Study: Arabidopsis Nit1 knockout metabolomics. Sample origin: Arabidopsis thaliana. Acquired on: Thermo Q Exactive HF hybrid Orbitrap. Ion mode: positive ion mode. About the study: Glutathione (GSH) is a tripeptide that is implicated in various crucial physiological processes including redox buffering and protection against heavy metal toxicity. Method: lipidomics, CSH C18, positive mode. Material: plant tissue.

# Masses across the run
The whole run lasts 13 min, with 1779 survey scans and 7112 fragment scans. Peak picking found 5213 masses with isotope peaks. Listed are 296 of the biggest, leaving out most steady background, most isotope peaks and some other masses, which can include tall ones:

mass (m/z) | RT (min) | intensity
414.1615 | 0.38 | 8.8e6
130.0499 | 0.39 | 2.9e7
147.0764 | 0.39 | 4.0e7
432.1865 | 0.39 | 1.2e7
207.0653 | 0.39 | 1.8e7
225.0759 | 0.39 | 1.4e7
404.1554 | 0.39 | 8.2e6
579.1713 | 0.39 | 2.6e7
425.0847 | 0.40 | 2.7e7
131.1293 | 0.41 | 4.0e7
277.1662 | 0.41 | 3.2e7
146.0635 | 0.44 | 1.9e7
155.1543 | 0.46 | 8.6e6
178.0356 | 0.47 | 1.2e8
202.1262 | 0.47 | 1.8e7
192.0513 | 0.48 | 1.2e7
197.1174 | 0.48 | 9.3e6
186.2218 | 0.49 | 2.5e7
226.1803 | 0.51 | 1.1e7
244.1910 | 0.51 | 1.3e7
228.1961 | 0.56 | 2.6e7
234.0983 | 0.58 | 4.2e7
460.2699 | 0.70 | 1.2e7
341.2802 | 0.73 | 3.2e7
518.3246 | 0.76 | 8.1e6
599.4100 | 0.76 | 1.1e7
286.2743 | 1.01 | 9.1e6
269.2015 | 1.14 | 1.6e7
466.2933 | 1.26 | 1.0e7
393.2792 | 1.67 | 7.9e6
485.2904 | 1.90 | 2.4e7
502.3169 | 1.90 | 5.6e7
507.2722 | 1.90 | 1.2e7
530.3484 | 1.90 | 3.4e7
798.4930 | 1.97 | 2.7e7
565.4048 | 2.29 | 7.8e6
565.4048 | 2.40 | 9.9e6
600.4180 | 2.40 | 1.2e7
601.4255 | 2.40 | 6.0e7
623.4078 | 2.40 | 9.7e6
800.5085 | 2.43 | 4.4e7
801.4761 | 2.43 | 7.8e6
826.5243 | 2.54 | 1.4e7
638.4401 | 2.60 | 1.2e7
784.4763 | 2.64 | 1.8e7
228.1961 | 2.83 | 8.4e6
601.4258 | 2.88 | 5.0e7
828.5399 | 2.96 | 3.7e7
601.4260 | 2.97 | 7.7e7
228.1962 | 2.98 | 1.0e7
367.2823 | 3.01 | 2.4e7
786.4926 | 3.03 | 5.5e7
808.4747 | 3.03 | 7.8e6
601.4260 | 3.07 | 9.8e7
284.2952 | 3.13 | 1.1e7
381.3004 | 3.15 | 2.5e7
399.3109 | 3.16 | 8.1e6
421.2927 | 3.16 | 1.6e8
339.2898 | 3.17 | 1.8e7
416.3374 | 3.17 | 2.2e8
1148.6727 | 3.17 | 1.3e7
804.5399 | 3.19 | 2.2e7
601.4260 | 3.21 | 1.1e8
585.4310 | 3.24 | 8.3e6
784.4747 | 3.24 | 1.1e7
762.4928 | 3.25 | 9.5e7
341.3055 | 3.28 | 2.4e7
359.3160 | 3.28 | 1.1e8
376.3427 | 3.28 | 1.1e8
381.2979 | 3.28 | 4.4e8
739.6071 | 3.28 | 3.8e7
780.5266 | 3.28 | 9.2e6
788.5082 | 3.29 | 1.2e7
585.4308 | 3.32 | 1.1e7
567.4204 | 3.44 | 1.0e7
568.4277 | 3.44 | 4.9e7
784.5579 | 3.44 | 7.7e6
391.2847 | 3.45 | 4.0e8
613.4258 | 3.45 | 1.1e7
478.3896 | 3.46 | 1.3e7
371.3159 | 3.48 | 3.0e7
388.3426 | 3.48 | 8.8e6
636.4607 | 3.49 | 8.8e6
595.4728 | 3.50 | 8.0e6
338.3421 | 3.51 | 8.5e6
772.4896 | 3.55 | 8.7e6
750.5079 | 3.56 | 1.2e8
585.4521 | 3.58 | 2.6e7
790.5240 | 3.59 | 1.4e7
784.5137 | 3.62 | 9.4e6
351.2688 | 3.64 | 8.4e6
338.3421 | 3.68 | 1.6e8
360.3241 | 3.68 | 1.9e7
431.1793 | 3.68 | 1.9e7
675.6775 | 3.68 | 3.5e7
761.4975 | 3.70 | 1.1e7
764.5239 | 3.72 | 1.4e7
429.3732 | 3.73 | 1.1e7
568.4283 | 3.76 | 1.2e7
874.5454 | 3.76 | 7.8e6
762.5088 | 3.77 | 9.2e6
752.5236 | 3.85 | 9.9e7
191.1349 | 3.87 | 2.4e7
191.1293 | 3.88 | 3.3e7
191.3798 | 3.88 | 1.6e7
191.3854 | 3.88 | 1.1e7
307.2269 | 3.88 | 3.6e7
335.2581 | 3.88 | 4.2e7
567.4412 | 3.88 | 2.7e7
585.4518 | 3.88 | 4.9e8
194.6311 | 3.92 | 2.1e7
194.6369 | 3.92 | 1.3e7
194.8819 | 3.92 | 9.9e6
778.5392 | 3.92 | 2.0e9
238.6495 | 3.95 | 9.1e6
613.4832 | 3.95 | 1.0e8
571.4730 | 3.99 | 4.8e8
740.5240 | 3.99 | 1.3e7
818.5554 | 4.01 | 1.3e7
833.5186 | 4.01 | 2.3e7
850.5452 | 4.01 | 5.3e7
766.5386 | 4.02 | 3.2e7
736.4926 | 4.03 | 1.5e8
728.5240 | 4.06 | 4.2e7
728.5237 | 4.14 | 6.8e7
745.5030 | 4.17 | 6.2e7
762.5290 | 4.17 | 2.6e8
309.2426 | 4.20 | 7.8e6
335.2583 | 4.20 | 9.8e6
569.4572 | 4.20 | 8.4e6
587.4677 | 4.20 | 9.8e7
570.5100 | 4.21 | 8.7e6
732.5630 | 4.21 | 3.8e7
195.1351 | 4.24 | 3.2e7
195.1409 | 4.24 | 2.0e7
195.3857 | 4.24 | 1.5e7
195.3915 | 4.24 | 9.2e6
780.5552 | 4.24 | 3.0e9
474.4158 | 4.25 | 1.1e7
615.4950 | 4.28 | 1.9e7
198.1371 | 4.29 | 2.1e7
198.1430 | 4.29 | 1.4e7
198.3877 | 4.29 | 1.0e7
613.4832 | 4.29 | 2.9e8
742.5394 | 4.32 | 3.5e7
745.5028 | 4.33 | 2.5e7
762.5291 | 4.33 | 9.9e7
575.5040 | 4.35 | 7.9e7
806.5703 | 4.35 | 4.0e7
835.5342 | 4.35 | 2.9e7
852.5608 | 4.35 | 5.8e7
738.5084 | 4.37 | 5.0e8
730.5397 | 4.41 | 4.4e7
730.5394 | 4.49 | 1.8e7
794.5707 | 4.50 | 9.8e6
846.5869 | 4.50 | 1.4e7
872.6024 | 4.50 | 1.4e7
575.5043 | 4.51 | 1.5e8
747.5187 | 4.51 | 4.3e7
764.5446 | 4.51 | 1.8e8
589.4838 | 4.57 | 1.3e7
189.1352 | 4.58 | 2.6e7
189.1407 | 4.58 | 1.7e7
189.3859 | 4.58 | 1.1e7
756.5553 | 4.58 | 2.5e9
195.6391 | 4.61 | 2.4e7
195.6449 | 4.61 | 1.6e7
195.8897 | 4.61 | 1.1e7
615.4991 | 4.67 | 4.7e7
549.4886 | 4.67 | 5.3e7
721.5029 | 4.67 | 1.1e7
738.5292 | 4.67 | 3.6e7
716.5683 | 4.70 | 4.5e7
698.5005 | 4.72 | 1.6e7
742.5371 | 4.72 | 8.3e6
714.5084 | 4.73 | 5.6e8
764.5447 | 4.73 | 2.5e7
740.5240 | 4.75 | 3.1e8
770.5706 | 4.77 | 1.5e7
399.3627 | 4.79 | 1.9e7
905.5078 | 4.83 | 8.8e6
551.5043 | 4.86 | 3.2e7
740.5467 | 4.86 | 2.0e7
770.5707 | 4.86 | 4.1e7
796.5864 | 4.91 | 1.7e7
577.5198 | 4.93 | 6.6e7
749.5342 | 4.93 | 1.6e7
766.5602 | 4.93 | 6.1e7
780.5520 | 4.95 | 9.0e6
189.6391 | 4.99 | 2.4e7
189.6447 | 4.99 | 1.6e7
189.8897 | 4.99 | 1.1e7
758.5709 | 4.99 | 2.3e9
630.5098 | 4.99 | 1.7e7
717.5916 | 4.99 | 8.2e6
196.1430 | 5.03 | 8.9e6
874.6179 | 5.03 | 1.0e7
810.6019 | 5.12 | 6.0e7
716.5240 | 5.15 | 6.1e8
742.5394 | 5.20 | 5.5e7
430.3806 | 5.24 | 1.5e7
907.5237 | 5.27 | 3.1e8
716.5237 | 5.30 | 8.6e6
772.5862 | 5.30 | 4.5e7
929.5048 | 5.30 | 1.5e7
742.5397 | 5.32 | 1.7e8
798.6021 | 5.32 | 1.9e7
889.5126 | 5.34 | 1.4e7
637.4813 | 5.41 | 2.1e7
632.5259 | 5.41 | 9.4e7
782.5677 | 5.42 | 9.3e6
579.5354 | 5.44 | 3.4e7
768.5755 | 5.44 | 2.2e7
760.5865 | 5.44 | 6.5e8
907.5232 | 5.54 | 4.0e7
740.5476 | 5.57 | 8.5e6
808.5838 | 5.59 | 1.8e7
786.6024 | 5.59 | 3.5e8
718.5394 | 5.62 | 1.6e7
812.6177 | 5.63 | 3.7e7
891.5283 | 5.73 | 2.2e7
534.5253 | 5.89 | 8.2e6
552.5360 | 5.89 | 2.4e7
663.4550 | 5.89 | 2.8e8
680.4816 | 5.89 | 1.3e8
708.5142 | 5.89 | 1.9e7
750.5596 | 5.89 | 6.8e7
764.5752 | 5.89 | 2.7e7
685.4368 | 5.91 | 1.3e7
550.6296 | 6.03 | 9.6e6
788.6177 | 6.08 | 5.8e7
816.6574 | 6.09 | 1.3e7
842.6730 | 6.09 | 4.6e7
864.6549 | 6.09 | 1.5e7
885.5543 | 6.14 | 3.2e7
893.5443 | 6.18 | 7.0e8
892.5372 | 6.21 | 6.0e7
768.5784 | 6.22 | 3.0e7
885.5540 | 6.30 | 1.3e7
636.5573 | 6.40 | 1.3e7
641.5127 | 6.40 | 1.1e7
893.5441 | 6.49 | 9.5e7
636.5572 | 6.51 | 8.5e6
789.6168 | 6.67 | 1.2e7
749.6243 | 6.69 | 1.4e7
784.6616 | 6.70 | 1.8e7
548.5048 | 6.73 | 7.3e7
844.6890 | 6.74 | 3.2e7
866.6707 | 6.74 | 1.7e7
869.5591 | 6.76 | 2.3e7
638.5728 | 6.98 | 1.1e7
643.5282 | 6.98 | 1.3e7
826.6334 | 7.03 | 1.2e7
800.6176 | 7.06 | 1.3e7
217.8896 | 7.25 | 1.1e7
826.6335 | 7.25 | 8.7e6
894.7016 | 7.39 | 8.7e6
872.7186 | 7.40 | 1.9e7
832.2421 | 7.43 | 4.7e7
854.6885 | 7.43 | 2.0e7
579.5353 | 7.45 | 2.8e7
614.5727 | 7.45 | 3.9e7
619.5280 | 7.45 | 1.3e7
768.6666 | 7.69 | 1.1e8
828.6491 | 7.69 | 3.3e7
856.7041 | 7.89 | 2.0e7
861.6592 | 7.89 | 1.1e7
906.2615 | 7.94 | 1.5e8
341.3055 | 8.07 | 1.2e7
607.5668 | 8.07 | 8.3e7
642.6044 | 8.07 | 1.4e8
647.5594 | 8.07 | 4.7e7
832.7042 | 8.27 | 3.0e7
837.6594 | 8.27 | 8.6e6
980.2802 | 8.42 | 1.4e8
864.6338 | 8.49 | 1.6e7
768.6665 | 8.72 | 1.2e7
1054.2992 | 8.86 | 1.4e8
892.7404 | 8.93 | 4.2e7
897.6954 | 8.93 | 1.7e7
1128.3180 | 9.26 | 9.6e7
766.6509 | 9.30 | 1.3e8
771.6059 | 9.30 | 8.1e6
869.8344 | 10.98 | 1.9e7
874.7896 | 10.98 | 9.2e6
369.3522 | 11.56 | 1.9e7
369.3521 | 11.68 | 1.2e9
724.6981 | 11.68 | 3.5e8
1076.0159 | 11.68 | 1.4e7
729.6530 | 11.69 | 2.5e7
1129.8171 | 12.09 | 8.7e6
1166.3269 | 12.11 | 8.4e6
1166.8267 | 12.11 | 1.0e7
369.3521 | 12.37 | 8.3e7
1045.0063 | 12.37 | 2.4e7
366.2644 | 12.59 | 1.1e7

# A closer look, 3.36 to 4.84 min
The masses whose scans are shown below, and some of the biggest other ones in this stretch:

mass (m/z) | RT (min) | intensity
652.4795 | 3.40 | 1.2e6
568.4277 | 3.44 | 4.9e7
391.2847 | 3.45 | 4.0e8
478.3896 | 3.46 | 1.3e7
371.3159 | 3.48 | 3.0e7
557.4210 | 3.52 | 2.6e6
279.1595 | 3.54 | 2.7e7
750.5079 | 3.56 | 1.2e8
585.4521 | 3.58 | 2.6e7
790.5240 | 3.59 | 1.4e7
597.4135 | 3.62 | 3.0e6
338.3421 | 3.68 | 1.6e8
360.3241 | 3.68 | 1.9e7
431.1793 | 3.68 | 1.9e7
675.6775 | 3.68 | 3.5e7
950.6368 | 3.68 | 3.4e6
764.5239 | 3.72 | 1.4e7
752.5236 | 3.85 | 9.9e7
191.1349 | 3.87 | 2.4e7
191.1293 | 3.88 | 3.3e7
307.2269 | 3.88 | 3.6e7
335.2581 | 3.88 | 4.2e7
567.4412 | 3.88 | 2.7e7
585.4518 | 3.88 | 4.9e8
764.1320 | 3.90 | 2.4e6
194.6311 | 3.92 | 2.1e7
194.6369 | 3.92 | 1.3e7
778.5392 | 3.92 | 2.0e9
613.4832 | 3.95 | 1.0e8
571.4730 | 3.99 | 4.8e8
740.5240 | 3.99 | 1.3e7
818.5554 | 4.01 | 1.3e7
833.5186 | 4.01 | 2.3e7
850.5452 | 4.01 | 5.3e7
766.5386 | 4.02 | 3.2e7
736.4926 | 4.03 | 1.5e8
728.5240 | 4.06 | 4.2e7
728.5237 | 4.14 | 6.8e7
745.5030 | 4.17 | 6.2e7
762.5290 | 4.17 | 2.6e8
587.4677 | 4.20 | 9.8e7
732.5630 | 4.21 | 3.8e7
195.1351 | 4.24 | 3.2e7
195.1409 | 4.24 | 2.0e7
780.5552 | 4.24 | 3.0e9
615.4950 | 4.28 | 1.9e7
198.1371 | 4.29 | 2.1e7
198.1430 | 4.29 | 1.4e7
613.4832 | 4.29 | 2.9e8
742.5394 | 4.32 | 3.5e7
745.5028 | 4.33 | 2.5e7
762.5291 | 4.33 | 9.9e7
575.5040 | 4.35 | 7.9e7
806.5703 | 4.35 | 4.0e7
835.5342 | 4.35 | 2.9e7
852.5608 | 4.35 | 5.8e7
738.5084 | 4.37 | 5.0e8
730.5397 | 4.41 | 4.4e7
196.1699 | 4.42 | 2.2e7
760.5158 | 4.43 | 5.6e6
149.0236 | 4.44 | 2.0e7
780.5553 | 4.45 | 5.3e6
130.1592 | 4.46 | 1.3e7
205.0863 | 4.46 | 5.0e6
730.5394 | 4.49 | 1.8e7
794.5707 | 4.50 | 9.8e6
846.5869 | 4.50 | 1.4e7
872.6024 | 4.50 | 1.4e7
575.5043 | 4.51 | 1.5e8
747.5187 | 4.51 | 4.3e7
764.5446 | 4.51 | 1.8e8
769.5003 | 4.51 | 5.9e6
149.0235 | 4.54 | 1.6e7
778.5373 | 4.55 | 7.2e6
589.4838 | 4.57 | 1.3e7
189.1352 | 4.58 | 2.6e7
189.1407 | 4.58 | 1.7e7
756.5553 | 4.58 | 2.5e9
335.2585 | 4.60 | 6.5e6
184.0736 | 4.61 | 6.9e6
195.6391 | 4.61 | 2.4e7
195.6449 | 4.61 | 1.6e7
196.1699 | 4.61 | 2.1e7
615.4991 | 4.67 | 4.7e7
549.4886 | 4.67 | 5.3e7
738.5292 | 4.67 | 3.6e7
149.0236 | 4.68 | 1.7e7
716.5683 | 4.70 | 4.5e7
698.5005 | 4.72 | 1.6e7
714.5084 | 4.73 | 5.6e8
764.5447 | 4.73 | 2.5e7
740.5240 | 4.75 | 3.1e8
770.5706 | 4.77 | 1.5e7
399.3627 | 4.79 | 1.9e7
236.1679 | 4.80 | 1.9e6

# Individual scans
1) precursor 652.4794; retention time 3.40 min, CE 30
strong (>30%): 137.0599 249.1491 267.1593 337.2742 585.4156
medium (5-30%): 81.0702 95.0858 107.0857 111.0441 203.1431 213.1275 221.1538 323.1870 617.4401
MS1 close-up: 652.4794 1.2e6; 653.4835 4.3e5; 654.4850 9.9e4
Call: Ion C37H66NO8+, likely [M+NH4]+ of C37H62O8; structure open.
Annotated peaks: 81.0702 C6H9+; 95.0858 C7H11+; 107.0857 C8H11+; 111.0441 C6H7O2+; 137.0599 C8H9O2+; 203.1431 C14H19O+; 213.1275 C15H17O+; 221.1538 C14H21O2+; 249.1491 C15H21O3+; 267.1593 C15H23O4+; 337.2742 C21H37O3+; 585.4156 C36H57O6+

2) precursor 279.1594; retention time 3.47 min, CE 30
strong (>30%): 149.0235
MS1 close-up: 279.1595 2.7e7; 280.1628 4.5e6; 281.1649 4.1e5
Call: Composition C16H23O4+; not identified further.
Annotated peaks: 149.0235 C8H5O3+
Ranked candidates for C16H22O4 [M+H]+: Dibutyl phthalate, CCCCOC(=O)c1ccccc1C(=O)OCCCC: 34%; Diisobutyl phthalate, CC(C)COC(=O)c1ccccc1C(=O)OCC(C)C: 10%; Octyl hydrogen phthalate, CCCCCCCCOC(=O)c1ccccc1C(=O)O: 8%; MEHP, CCCCC(CC)COC(=O)c1ccccc1C(=O)O: 3%; none of these: 45%

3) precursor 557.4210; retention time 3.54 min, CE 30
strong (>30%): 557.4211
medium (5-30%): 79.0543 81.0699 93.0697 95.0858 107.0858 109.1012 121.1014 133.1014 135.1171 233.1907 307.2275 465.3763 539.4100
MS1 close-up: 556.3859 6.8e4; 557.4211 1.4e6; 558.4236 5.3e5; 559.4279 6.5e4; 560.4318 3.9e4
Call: Composition C35H57O5+; not identified further.
Annotated peaks: 79.0543 C6H7+; 81.0699 C6H9+; 93.0697 C7H9+; 95.0858 C7H11+; 107.0858 C8H11+; 109.1012 C8H13+; 121.1014 C9H13+; 133.1014 C10H13+; 135.1171 C10H15+; 233.1907 C16H25O+; 307.2275 C19H31O3+; 539.4100 C35H55O4+; 557.4211 C35H57O5+ precursor

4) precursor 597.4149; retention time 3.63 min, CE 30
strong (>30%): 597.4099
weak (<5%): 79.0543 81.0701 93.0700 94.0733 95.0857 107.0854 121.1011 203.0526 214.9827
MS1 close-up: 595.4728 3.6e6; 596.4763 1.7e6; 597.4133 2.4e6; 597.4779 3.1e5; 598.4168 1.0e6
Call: Ion C35H58NaO6+, likely [M+Na]+ of C35H58O6; structure open.
Annotated peaks: 79.0543 C6H7+; 81.0701 C6H9+; 93.0700 C7H9+; 95.0857 C7H11+; 107.0854 C8H11+; 121.1011 C9H13+; 203.0526 C6H12NaO6+; 597.4099 C35H58NaO6+ precursor

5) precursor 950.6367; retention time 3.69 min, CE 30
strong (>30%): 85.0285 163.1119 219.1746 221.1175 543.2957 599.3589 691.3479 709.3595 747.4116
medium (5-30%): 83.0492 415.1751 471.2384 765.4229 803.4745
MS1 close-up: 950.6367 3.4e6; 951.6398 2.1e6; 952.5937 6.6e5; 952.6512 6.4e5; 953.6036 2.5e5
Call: Low-mass fragments fit 163.1119 C11H15O+, 85.0285 C4H5O2+, 83.0492 C5H7O+.

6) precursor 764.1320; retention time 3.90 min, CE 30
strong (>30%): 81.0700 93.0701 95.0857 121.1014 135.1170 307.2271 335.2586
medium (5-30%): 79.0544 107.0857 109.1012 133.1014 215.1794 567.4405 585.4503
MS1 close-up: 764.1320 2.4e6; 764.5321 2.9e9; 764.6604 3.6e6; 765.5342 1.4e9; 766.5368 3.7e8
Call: Low-mass fragments fit 135.1170 C10H15+, 133.1014 C10H13+, 121.1014 C9H13+, 109.1012 C8H13+, 107.0857 C8H11+, 95.0857 C7H11+, 93.0701 C7H9+, 81.0700 C6H9+, 79.0544 C6H7+. The spectrum may be mixed.

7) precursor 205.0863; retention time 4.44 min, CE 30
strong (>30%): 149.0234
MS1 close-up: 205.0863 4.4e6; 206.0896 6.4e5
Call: Composition C12H13O3+; not identified further.
Annotated peaks: 149.0234 C8H5O3+
Ranked candidates: 4-acetyl-2-prop-2-enoxybenzaldehyde, C=CCOc1cc(C(C)=O)ccc1C=O as [M+H]+: 6%; Monobutyl phthalate, CCCCOC(=O)c1ccccc1C(=O)O as [M+H-H2O]+: 4%; none of these: 90%

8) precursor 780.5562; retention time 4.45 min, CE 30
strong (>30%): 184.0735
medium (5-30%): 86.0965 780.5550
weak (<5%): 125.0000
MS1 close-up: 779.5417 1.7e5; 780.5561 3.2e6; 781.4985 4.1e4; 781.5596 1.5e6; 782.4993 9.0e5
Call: [M+H]+ of PC 36:5, C44H78NO8P (rule-based lipid annotation).
Annotated peaks: 86.0965 C5H12N+; 125.0000 C2H6O4P+; 184.0735 C5H15NO4P+; 780.5550 C44H79NO8P+ precursor

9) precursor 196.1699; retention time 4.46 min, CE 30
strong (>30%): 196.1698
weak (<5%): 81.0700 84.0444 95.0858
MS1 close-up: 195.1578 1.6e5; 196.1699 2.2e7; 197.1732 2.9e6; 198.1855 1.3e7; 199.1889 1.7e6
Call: Composition C12H22NO+; not identified further.
Annotated peaks: 81.0700 C6H9+; 84.0444 C4H6NO+; 95.0858 C7H11+; 196.1698 C12H22NO+ precursor

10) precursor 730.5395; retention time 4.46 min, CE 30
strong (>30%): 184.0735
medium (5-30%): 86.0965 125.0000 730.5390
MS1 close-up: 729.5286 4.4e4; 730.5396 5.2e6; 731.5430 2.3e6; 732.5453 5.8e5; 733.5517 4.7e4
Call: Composition C40H77NO8P+; not identified further.
Annotated peaks: 86.0965 C5H12N+; 125.0000 C2H6O4P+; 184.0735 C5H15NO4P+; 730.5390 C40H77NO8P+ precursor

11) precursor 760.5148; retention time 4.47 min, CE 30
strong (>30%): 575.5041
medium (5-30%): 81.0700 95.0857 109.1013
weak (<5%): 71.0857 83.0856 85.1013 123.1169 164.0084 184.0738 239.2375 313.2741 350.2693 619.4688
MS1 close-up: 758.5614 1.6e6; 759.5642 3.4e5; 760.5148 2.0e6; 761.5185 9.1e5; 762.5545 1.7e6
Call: Fragments are those of a phosphatidylserine. Mass fits PS 34:2, C40H74NO10P, as [M+H]+. Sum composition; the individual chains are not resolved.
Annotated peaks: 71.0857 C5H11+; 81.0700 C6H9+; 83.0856 C6H11+; 85.1013 C6H13+; 95.0857 C7H11+; 109.1013 C8H13+; 123.1169 C9H15+; 350.2693 C21H36NO3+; 575.5041 C37H67O4+

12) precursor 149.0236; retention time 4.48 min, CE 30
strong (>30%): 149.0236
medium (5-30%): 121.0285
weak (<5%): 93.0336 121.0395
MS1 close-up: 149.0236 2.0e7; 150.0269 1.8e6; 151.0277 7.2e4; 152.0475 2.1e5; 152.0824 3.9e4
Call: Composition C8H5O3+; not identified further.
Annotated peaks: 93.0336 C6H5O+; 121.0285 C7H5O2+; 149.0236 C8H5O3+ precursor

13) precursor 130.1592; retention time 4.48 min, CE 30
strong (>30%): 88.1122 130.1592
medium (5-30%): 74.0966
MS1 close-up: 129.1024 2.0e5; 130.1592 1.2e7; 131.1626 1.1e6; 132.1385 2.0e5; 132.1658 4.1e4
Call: Composition C8H20N+; not identified further.
Annotated peaks: 74.0966 C4H12N+; 88.1122 C5H14N+; 130.1592 C8H20N+ precursor

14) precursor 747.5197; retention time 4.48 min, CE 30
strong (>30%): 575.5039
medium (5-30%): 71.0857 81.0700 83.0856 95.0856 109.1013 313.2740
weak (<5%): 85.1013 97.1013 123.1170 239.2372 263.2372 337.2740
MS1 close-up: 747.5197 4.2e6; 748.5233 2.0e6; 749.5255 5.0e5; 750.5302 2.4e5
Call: Ion C40H76O10P+, likely [M+H]+ of C40H75O10P; structure open.
Annotated peaks: 71.0857 C5H11+; 81.0700 C6H9+; 83.0856 C6H11+; 85.1013 C6H13+; 95.0856 C7H11+; 109.1013 C8H13+; 123.1170 C9H15+; 313.2740 C19H37O3+; 337.2740 C21H37O3+; 575.5039 C37H67O4+

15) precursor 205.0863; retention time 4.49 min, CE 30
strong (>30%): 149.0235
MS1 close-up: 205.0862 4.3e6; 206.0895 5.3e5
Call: Composition C12H13O3+; not identified further.
Annotated peaks: 149.0235 C8H5O3+

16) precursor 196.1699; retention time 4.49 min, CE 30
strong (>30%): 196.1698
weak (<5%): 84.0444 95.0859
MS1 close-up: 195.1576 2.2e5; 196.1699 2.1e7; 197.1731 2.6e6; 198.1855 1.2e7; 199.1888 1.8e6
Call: Composition C12H22NO+; not identified further.
Annotated peaks: 84.0444 C4H6NO+; 95.0859 C7H11+; 196.1698 C12H22NO+ precursor

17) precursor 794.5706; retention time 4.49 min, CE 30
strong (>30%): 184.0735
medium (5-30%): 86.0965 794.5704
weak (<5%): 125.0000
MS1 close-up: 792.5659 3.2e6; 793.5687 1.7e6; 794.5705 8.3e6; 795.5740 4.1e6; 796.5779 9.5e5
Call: Ion C45H81NO8P+, likely [M+H]+ of C45H80NO8P; structure open. Class: Glycerophospholipids.
Annotated peaks: 86.0965 C5H12N+; 184.0735 C5H15NO4P+; 794.5704 C45H81NO8P+ precursor

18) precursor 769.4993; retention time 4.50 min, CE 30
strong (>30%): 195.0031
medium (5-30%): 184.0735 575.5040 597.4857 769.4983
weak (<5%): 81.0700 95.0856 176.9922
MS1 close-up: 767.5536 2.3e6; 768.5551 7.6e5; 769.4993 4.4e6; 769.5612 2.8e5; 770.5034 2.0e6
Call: Comes out with scan 14, and the two masses fit one molecule, C40H75O10P, as [M+H]+ there and [M+Na]+ here. So this ion is probably C40H75NaO10P+.
Annotated peaks: 81.0700 C6H9+; 95.0856 C7H11+; 195.0031 C3H9NaO6P+; 575.5040 C37H67O4+; 769.4983 C40H75NaO10P+ precursor

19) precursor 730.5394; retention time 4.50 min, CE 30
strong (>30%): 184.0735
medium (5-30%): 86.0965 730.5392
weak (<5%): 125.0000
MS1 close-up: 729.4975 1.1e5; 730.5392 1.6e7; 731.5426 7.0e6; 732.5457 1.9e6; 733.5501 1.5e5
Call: Composition C40H77NO8P+; not identified further.
Annotated peaks: 86.0965 C5H12N+; 125.0000 C2H6O4P+; 184.0735 C5H15NO4P+; 730.5392 C40H77NO8P+ precursor

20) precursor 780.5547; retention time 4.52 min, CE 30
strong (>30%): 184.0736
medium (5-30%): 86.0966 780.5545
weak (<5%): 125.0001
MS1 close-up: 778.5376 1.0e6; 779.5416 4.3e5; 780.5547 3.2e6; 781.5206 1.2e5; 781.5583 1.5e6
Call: Level 3: PC 36:5 | C44H78NO8P | [M+H]+.
Annotated peaks: 86.0966 C5H12N+; 125.0001 C2H6O4P+; 184.0736 C5H15NO4P+; 780.5545 C44H79NO8P+ precursor

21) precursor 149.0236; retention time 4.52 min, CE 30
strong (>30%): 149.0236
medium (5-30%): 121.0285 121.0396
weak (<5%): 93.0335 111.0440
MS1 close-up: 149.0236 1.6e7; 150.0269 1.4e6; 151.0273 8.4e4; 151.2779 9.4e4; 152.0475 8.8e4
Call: Composition C8H5O3+; not identified further.
Annotated peaks: 93.0335 C6H5O+; 121.0285 C7H5O2+; 149.0236 C8H5O3+ precursor

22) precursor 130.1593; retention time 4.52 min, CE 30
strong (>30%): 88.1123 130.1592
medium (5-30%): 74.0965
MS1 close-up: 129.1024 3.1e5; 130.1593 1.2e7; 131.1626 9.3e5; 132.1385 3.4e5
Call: Composition C8H20N+; not identified further.
Annotated peaks: 74.0965 C4H12N+; 88.1123 C5H14N+; 130.1592 C8H20N+ precursor

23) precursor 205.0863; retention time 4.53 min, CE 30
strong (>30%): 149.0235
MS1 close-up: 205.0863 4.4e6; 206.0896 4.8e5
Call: Composition C12H13O3+; not identified further.
Annotated peaks: 149.0235 C8H5O3+

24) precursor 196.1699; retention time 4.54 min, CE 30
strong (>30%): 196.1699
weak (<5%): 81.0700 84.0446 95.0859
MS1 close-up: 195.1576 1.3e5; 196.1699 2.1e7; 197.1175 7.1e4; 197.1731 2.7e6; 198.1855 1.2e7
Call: Composition C12H22NO+; not identified further.
Annotated peaks: 81.0700 C6H9+; 84.0446 C4H6NO+; 95.0859 C7H11+; 196.1699 C12H22NO+ precursor

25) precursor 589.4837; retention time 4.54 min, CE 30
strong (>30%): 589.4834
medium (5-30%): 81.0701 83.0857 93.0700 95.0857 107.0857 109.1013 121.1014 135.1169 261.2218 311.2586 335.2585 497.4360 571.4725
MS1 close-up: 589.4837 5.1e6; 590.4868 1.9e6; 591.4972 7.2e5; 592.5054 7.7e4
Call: Composition C37H65O5+; not identified further.
Annotated peaks: 81.0701 C6H9+; 83.0857 C6H11+; 93.0700 C7H9+; 95.0857 C7H11+; 107.0857 C8H11+; 109.1013 C8H13+; 121.1014 C9H13+; 135.1169 C10H15+; 261.2218 C18H29O+; 311.2586 C19H35O3+; 335.2585 C21H35O3+; 497.4360 C34H57O2+; 571.4725 C37H63O4+; 589.4834 C37H65O5+ precursor

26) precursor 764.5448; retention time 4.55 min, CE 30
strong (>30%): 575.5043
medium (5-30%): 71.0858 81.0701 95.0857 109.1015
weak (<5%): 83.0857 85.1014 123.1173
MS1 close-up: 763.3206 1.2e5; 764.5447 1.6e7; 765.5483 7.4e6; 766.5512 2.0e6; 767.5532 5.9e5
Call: Appears at about the same time as scan 14, and together they fit one molecule, C40H75O10P, as [M+H]+ there and [M+NH4]+ here. PG 34:2, C40H75O10P, [M+NH4]+; phosphatidylglycerol (or its isomer BMP) by its class-specific fragments. Only the total of carbons and double bonds is known.
Annotated peaks: 71.0858 C5H11+; 81.0701 C6H9+; 83.0857 C6H11+; 85.1014 C6H13+; 95.0857 C7H11+; 109.1015 C8H13+; 123.1173 C9H15+; 575.5043 C37H67O4+

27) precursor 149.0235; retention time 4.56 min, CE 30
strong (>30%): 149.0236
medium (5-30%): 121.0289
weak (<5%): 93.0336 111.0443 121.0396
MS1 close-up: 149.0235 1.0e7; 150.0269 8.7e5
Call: Composition C8H5O3+; not identified further.
Annotated peaks: 93.0336 C6H5O+; 121.0289 C7H5O2+; 149.0236 C8H5O3+ precursor

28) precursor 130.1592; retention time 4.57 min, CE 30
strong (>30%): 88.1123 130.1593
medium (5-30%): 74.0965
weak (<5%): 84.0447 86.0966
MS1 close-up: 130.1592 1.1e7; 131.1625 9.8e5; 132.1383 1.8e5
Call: Composition C8H20N+; not identified further.
Annotated peaks: 74.0965 C4H12N+; 88.1123 C5H14N+; 130.1593 C8H20N+ precursor

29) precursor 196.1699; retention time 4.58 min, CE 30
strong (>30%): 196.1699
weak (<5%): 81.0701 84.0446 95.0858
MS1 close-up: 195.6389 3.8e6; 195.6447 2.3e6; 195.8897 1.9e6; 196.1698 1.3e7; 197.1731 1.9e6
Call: Composition C12H22NO+; not identified further.
Annotated peaks: 81.0701 C6H9+; 84.0446 C4H6NO+; 95.0858 C7H11+; 196.1699 C12H22NO+ precursor

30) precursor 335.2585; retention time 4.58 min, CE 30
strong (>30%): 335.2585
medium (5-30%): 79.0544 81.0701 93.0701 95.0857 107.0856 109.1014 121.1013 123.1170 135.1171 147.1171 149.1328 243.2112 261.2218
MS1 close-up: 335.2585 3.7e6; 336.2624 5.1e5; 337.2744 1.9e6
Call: Composition C21H35O3+; not identified further. Possibly formed in the source.
Annotated peaks: 79.0544 C6H7+; 81.0701 C6H9+; 93.0701 C7H9+; 95.0857 C7H11+; 107.0856 C8H11+; 109.1014 C8H13+; 121.1013 C9H13+; 123.1170 C9H15+; 135.1171 C10H15+; 147.1171 C11H15+; 149.1328 C11H17+; 243.2112 C18H27+; 261.2218 C18H29O+; 335.2585 C21H35O3+ precursor

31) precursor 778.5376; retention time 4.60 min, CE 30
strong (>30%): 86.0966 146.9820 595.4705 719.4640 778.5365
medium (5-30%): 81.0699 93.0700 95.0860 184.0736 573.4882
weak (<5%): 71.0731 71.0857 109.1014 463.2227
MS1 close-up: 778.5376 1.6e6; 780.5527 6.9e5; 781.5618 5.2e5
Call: Ion C42H78NNaO8P+, likely [M+Na]+ of C42H78NO8P; structure open.
Annotated peaks: 81.0699 C6H9+; 86.0966 C5H12N+; 93.0700 C7H9+; 95.0860 C7H11+; 109.1014 C8H13+; 146.9820 C2H5NaO4P+; 463.2227 C23H37NaO6P+; 573.4882 C37H65O4+; 719.4640 C39H69NaO8P+; 778.5365 C42H78NNaO8P+ precursor

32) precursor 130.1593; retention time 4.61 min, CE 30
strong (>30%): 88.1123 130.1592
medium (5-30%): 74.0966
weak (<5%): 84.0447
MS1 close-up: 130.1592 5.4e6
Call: Composition C8H20N+; not identified further. Class: Organonitrogen compounds.
Annotated peaks: 74.0966 C4H12N+; 88.1123 C5H14N+; 130.1592 C8H20N+ precursor

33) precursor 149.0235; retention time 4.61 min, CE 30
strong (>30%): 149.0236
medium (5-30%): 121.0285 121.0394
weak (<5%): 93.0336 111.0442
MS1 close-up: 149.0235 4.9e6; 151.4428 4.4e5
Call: Composition C8H5O3+; not identified further. Possibly formed in the source.
Annotated peaks: 93.0336 C6H5O+; 121.0285 C7H5O2+; 149.0236 C8H5O3+ precursor

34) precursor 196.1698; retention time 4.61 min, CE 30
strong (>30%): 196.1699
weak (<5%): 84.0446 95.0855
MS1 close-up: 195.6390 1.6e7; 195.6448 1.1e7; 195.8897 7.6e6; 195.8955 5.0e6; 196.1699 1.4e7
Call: Composition C12H22NO+; not identified further.
Annotated peaks: 84.0446 C4H6NO+; 95.0855 C7H11+; 196.1699 C12H22NO+ precursor

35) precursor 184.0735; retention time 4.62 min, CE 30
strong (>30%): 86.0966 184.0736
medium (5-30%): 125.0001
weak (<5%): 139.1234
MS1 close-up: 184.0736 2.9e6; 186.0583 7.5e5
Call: Composition C5H15NO4P+; not identified further. Possibly formed in the source.
Annotated peaks: 86.0966 C5H12N+; 125.0001 C2H6O4P+; 184.0736 C5H15NO4P+ precursor

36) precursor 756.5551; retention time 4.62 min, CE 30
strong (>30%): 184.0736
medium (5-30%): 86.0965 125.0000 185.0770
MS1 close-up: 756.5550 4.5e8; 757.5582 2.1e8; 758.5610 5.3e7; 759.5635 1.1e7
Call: Elutes with scan 31, and together they fit one molecule, C42H78NO8P, as [M+Na]+ there and [M+H]+ here. phosphatidylcholine; PC 34:3; C42H78NO8P; [M+H]+. Only the total of carbons and double bonds is known.
Annotated peaks: 86.0965 C5H12N+; 125.0000 C2H6O4P+; 184.0736 C5H15NO4P+

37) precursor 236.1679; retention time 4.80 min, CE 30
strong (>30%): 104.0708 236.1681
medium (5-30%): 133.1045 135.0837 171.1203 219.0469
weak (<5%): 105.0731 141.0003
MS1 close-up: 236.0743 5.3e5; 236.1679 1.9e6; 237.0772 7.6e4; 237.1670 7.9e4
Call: Formula candidates: C11H26NO2S+ 0.78. Top candidate: [M+H]+ of C11H25NO2S. Assuming C11H26NO2S+: assigned product ions: 171.1203 C10H19S+, 135.0837 C6H15OS+, 133.1045 C7H17S+, 104.0708 C4H10NO2+.

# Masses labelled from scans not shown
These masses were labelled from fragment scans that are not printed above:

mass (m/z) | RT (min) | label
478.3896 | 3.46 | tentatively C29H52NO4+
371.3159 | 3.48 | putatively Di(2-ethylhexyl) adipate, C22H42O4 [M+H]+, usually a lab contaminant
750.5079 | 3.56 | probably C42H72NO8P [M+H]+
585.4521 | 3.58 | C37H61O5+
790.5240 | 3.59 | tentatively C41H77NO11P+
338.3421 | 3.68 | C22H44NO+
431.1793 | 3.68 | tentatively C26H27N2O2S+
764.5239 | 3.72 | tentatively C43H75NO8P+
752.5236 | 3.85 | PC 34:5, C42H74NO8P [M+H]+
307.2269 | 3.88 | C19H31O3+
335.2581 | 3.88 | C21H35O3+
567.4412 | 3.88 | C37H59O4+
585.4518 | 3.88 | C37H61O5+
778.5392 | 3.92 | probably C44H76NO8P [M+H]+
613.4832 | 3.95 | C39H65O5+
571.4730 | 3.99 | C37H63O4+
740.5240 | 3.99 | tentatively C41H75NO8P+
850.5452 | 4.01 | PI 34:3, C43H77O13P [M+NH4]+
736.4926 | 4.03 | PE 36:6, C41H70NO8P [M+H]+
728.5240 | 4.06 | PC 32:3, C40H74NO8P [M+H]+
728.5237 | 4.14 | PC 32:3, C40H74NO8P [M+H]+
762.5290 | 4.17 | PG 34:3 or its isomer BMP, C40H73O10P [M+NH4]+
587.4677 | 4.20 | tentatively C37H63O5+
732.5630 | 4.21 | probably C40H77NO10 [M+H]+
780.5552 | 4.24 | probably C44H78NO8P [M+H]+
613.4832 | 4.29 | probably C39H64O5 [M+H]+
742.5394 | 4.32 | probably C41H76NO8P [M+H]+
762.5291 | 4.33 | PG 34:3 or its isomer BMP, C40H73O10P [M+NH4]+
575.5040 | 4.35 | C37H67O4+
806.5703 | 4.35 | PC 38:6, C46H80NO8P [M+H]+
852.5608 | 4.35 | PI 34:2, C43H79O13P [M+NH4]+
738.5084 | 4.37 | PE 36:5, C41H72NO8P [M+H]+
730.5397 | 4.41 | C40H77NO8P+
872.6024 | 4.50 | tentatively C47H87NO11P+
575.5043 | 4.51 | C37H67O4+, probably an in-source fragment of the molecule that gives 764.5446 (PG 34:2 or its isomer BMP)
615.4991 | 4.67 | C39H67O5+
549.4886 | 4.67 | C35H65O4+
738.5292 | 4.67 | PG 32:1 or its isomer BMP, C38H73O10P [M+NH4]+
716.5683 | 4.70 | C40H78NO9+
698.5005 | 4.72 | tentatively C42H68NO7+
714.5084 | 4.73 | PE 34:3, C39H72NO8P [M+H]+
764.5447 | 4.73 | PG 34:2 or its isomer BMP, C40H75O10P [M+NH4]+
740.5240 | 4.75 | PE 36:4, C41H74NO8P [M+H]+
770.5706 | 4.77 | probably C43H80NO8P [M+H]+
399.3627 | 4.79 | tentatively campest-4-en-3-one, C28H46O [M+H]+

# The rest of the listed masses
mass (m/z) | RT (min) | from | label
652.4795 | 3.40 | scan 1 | probably C37H62O8 [M+NH4]+
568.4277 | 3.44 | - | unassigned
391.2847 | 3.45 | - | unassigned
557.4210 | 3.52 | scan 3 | C35H57O5+
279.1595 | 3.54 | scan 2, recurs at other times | C16H23O4+ (perhaps background, or a peak's tail)
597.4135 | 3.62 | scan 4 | probably C35H58O6 [M+Na]+
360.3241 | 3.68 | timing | probably [M+Na]+ of the molecule that gives 338.3421 (C22H43NO)
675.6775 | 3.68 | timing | probably [2M+H]+ of the molecule that gives 338.3421 (C22H43NO)
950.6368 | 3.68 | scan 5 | unassigned
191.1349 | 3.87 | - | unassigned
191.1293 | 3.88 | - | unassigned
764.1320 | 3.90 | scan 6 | unassigned
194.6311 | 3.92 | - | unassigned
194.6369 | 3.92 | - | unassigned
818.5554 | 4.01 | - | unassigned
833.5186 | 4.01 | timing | probably [M+H]+ of the molecule that gives 850.5452 (PI 34:3)
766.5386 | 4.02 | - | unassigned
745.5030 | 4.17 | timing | probably [M+H]+ of the molecule that gives 762.5290 (PG 34:3 or its isomer BMP)
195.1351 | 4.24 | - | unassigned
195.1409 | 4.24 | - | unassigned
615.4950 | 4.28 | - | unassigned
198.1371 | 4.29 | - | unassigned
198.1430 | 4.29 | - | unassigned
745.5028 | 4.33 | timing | probably [M+H]+ of the molecule that gives 762.5291 (PG 34:3 or its isomer BMP)
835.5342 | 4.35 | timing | probably [M+H]+ of the molecule that gives 852.5608 (PI 34:2)
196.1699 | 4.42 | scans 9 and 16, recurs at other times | C12H22NO+ (perhaps background, or a peak's tail)
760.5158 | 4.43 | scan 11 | PS 34:2, C40H74NO10P [M+H]+
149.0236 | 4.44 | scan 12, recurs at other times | C8H5O3+ (perhaps background, or a peak's tail)
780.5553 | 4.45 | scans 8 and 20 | PC 36:5, C44H78NO8P [M+H]+
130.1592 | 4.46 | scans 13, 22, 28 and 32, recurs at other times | C8H20N+ (perhaps background, or a peak's tail)
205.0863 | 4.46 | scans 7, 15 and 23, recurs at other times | C12H13O3+ (perhaps background, or a peak's tail)
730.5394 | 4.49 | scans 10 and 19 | C40H77NO8P+
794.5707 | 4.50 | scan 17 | probably C45H80NO8P [M+H]+
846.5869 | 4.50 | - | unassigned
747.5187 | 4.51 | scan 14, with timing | probably [M+H]+ of the molecule that gives 764.5446 (PG 34:2 or its isomer BMP)
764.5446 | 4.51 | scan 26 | PG 34:2 or its isomer BMP, C40H75O10P [M+NH4]+
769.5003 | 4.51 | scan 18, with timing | probably [M+Na]+ of the molecule that gives 764.5446 (PG 34:2 or its isomer BMP)
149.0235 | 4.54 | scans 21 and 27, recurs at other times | C8H5O3+ (perhaps background, or a peak's tail)
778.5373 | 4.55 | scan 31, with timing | probably [M+Na]+ of the molecule that gives 756.5553 (PC 34:3)
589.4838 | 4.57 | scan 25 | C37H65O5+
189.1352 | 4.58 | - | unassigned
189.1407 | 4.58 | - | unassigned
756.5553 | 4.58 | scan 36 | PC 34:3, C42H78NO8P [M+H]+
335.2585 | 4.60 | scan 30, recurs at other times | C21H35O3+ (perhaps background, or a peak's tail)
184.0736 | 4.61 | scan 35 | C5H15NO4P+
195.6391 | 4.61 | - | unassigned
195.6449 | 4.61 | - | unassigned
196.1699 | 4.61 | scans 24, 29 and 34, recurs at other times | C12H22NO+ (perhaps background, or a peak's tail)
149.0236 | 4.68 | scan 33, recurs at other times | C8H5O3+ (perhaps background, or a peak's tail)
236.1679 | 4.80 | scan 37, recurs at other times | unassigned (perhaps background, or a peak's tail)

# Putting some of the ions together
- At 3.68 min, 3 masses probably come from one molecule, C22H43NO: 338.3421 [M+H]+, 360.3241 [M+Na]+ and 675.6775 [2M+H]+.
- At 4.01 min, 2 masses probably come from one molecule, PI 34:3 (C43H77O13P): 850.5452 [M+NH4]+ and 833.5186 [M+H]+.
- At 4.17 min, 2 masses probably come from one molecule, PG 34:3 or its isomer BMP (C40H73O10P): 762.5290 [M+NH4]+ and 745.5030 [M+H]+.
- At 4.33 min, 2 masses probably come from one molecule, PG 34:3 or its isomer BMP (C40H73O10P): 762.5291 [M+NH4]+ and 745.5028 [M+H]+.
- At 4.35 min, 2 masses probably come from one molecule, PI 34:2 (C43H79O13P): 852.5608 [M+NH4]+ and 835.5342 [M+H]+.
- At 4.51 min, 4 masses probably come from one molecule, PG 34:2 or its isomer BMP (C40H75O10P): 764.5446 [M+NH4]+, 747.5187 [M+H]+, 769.5003 [M+Na]+ and 575.5043 fragment.
- At 4.58 min, 2 masses probably come from one molecule, PC 34:3 (C42H78NO8P): 756.5553 [M+H]+ and 778.5373 [M+Na]+.